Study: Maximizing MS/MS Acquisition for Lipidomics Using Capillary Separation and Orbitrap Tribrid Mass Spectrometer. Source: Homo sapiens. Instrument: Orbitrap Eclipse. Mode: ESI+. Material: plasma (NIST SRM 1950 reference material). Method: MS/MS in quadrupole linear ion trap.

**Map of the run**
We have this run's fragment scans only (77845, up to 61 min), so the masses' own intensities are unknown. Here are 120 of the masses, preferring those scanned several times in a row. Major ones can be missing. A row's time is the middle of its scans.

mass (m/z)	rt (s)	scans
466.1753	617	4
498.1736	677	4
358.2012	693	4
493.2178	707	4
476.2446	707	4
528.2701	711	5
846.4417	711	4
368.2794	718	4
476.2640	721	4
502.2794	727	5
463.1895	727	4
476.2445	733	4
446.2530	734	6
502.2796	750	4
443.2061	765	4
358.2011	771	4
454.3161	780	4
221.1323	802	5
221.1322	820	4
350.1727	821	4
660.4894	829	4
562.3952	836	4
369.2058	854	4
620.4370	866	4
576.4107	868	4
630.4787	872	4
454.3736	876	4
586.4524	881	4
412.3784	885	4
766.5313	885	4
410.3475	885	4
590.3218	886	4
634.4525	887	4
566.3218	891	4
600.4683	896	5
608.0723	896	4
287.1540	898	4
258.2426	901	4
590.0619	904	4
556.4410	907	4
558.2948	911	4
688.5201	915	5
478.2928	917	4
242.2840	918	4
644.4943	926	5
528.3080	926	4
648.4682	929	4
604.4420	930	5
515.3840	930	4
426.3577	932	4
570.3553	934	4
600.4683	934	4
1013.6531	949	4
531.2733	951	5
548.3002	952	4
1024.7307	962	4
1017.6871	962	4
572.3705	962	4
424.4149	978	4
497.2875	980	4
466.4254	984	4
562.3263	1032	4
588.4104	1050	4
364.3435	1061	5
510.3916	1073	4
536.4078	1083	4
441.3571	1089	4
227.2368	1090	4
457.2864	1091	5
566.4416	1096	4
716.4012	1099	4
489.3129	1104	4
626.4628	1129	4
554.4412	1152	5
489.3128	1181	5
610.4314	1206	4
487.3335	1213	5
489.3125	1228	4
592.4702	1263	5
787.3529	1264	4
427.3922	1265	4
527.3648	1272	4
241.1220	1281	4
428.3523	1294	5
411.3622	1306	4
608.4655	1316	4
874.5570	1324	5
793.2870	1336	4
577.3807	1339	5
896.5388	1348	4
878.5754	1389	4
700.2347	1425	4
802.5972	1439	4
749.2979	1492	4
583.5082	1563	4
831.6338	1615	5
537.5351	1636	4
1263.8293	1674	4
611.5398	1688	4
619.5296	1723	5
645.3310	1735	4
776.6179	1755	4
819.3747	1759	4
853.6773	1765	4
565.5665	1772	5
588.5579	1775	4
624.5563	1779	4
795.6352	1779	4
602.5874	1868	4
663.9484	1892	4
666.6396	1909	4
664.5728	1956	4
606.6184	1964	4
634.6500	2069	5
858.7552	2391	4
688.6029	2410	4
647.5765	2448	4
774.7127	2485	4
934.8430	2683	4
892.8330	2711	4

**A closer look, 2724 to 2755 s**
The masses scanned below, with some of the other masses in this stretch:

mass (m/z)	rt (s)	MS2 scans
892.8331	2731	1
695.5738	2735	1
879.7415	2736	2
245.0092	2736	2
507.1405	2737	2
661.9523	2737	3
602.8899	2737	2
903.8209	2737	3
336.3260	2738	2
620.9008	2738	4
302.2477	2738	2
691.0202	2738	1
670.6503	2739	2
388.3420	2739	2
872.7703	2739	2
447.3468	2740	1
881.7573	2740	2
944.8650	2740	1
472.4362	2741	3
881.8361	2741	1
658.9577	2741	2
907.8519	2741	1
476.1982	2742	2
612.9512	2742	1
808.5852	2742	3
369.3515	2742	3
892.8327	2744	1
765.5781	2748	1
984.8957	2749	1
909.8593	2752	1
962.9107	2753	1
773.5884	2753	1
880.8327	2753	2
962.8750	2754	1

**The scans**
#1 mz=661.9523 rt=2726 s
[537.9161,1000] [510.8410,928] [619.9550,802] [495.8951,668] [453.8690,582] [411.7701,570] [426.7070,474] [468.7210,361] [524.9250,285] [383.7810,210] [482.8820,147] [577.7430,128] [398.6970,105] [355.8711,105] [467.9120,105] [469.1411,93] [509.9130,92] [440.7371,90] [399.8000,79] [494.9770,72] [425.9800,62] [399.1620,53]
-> Likely inorganic or metal-containing ion. Confidence 0.65.

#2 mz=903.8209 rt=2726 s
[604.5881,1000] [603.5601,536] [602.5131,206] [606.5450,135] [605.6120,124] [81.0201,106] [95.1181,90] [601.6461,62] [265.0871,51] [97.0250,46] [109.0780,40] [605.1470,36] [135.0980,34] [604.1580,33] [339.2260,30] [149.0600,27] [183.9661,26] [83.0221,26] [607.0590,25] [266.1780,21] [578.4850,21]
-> Ion formula probably C57H108NO6+. The selected precursor is its M+1 isotope peak.

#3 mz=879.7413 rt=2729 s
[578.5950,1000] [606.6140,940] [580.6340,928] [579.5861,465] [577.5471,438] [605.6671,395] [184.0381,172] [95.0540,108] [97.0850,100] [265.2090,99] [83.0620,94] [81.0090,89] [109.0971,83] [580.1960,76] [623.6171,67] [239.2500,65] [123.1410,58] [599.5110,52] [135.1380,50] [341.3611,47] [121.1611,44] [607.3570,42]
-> Ion formula probably C57H99O6+. This ion alone may not settle the call.

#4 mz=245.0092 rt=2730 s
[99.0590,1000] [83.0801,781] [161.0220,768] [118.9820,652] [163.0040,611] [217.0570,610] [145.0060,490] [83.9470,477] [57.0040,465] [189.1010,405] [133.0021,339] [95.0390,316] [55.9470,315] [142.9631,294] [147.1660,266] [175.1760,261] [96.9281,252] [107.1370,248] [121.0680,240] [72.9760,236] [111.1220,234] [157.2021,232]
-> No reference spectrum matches. No confident formula.

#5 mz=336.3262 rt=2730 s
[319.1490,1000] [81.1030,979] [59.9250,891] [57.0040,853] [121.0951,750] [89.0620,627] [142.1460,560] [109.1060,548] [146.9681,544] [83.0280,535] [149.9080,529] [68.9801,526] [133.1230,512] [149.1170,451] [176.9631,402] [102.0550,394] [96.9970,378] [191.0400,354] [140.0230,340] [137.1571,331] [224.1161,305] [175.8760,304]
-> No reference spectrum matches. No confident formula.

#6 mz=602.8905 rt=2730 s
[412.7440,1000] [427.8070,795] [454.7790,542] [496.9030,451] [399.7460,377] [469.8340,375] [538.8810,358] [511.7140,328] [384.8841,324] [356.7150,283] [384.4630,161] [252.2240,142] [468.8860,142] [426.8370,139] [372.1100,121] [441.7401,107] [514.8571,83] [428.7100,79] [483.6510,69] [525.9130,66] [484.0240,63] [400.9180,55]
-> Likely inorganic or metal-containing ion. Confidence 0.65.

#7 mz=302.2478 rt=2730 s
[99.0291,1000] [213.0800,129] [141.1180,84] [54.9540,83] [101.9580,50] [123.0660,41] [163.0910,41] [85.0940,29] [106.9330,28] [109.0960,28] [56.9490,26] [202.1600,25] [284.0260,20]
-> Ion formula probably C20H32NO+. Some main peaks are unassigned, so the spectrum may be mixed.

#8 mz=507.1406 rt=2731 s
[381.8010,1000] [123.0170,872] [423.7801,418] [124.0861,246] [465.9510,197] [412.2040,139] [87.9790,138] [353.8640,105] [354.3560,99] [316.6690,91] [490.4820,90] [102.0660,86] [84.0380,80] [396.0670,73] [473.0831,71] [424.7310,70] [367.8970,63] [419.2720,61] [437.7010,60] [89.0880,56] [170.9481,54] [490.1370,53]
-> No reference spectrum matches. No confident formula.

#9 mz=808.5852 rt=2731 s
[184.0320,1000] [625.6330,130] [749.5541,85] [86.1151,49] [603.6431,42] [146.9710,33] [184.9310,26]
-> Ion formula probably C46H83NO8P+.

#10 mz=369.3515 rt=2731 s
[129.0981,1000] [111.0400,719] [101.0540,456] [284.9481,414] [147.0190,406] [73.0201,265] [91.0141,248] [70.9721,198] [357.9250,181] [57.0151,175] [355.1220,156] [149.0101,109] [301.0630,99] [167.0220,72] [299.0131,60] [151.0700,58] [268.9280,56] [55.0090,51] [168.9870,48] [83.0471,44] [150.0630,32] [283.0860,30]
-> Ion formula probably C27H45+. May be an in-source fragment. Some main peaks are unassigned, so the spectrum may be mixed.

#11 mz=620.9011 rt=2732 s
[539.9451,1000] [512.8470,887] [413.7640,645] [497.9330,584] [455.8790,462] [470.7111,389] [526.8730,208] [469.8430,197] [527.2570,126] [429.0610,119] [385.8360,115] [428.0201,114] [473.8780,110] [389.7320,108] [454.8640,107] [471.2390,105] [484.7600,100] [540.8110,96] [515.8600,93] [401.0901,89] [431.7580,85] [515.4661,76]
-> Likely inorganic or metal-containing ion. Confidence 0.65.

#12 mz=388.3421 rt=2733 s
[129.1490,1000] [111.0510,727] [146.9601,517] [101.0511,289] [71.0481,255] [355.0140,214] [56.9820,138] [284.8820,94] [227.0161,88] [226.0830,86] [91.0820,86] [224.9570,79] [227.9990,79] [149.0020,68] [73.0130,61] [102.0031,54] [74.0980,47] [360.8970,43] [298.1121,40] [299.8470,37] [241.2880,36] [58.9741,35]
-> Ion formula probably C22H46NO4+. Some main peaks are unassigned, so the spectrum may be mixed.

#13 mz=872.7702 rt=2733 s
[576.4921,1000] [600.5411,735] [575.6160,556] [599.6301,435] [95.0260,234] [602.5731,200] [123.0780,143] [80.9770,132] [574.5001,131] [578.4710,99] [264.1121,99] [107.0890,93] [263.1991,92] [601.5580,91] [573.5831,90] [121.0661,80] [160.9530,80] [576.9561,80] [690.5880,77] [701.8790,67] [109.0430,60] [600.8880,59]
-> Ion formula probably C55H102NO6+. Some main peaks are unassigned, so the spectrum may be mixed.

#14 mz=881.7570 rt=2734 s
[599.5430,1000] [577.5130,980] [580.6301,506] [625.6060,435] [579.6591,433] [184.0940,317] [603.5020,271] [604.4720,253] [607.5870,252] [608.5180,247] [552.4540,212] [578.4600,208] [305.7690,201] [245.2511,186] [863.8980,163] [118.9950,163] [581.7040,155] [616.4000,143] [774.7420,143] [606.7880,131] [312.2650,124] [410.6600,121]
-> The ion is C55H102NaO6+. This ion alone may not settle the call.

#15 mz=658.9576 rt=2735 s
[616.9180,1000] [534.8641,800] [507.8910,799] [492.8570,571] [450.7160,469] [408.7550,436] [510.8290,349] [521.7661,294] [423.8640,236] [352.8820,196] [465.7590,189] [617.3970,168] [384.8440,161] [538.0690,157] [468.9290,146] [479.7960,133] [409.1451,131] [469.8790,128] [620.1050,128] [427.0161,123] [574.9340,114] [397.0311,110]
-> Likely inorganic or metal-containing ion. Confidence 0.65.

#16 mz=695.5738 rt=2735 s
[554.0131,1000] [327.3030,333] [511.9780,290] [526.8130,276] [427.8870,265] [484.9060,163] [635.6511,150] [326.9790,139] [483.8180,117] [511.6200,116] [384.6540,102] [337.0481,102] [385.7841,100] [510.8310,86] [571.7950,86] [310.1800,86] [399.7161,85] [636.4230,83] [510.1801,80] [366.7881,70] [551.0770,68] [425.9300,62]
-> Likely inorganic or metal-containing ion. Confidence 0.65.

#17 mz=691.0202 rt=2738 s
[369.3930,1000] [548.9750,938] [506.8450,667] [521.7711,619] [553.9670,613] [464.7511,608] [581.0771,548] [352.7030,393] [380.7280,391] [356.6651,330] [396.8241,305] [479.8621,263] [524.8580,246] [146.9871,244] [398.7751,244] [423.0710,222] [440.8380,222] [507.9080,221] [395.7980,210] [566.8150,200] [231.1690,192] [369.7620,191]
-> Likely inorganic or metal-containing ion. Confidence 0.65.

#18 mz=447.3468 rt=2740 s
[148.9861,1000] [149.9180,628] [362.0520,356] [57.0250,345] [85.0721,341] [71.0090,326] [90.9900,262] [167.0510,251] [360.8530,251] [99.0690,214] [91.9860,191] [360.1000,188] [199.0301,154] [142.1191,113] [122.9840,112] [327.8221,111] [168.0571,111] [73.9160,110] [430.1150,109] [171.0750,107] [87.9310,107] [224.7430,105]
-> Ion formula probably C28H47O4+. Some main peaks are unassigned, so the spectrum may be mixed.

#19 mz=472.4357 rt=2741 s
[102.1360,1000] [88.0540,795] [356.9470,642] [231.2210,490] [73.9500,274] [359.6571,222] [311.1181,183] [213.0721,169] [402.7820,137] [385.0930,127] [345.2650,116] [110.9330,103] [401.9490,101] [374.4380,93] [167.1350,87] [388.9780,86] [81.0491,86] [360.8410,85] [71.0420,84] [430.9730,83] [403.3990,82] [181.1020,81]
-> Ion formula probably C28H58NO4+. A better scan would help confirm this. Some main peaks are unassigned, so the spectrum may be mixed.

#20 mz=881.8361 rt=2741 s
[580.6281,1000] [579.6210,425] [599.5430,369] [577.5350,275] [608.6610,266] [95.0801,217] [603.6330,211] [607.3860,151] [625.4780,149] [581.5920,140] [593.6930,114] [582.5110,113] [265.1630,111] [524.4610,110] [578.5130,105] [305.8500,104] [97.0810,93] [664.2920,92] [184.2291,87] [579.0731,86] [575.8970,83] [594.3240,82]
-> Ion formula probably C55H110NO6+. The selected precursor is its M+1 isotope peak.

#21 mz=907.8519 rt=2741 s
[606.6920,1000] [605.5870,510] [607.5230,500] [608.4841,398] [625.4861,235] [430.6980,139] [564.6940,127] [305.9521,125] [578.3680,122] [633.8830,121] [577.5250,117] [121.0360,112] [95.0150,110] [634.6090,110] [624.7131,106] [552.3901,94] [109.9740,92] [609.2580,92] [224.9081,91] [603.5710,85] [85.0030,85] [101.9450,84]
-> Ion formula probably C57H112NO6+. The selected precursor is its M+1 isotope peak.

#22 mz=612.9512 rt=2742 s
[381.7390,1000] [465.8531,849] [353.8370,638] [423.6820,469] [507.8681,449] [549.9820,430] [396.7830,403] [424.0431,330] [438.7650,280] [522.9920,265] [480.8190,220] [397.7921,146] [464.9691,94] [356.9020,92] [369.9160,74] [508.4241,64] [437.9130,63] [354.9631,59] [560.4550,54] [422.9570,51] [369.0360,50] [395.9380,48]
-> Likely inorganic or metal-containing ion. Confidence 0.65.

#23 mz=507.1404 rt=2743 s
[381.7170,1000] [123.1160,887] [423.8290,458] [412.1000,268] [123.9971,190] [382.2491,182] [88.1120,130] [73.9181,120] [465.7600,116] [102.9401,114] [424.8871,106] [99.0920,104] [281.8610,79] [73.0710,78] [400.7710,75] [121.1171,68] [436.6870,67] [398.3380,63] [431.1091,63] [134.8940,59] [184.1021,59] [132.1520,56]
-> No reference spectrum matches. No confident formula.

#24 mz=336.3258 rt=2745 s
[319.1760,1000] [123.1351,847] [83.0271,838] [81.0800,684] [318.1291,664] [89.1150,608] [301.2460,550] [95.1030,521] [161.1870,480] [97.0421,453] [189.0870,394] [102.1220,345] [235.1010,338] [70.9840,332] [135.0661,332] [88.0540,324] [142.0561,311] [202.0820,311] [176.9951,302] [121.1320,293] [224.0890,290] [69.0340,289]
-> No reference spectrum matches. No confident formula.

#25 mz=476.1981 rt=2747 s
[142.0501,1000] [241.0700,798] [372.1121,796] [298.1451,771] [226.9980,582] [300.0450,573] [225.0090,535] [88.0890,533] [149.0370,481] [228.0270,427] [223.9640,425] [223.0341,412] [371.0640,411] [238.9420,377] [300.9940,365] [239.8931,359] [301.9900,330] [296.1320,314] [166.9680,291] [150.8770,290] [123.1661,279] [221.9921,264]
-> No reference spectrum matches. No confident formula.

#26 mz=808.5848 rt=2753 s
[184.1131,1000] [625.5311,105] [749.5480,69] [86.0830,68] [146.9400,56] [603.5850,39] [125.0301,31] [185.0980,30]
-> Ion formula probably C46H83NO8P+. A better scan would help confirm this.

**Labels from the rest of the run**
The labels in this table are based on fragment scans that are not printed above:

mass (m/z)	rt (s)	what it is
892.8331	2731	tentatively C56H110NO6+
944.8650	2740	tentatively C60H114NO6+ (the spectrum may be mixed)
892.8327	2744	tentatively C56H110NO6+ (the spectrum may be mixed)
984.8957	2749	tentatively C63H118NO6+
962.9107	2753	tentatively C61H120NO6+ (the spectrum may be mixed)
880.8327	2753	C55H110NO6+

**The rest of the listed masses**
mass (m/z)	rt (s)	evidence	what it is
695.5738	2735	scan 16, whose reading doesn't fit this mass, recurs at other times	not assigned (perhaps background, or a peak's tail)
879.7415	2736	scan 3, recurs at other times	tentatively C57H99O6+ (perhaps background, or a peak's tail)
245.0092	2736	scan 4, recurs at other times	not assigned (perhaps background, or a peak's tail)
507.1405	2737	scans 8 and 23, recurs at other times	not assigned (perhaps background, or a peak's tail)
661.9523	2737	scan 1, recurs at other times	probably an inorganic or metal-containing ion (perhaps background, or a peak's tail)
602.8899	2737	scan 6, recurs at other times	probably an inorganic or metal-containing ion (perhaps background, or a peak's tail)
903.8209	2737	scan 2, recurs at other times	perhaps an isotope peak of C57H108NO6+ (perhaps background, or a peak's tail)
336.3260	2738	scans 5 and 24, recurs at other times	not assigned (perhaps background, or a peak's tail)
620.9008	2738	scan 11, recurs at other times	probably an inorganic or metal-containing ion (perhaps background, or a peak's tail)
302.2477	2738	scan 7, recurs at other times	tentatively C20H32NO+ (the spectrum may be mixed) (perhaps background, or a peak's tail)
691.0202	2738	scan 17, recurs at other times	probably an inorganic or metal-containing ion (perhaps background, or a peak's tail)
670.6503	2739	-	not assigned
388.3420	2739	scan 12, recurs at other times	tentatively C22H46NO4+ (the spectrum may be mixed) (perhaps background, or a peak's tail)
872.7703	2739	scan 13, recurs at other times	tentatively C55H102NO6+ (the spectrum may be mixed) (perhaps background, or a peak's tail)
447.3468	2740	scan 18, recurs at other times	tentatively C28H47O4+ (the spectrum may be mixed) (perhaps background, or a peak's tail)
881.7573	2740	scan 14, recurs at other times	probably C55H102NaO6+ (perhaps background, or a peak's tail)
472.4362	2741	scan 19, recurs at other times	tentatively C28H58NO4+ (the spectrum may be mixed) (perhaps background, or a peak's tail)
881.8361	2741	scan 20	perhaps an isotope peak of C55H110NO6+
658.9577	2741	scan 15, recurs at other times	probably an inorganic or metal-containing ion (perhaps background, or a peak's tail)
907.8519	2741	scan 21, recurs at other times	perhaps an isotope peak of C57H112NO6+ (perhaps background, or a peak's tail)
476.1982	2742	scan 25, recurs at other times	not assigned (perhaps background, or a peak's tail)
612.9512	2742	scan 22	probably an inorganic or metal-containing ion
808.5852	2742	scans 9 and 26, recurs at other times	tentatively C46H83NO8P+ (perhaps background, or a peak's tail)
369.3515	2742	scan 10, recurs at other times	tentatively C27H45+ (the spectrum may be mixed) (perhaps background, or a peak's tail)
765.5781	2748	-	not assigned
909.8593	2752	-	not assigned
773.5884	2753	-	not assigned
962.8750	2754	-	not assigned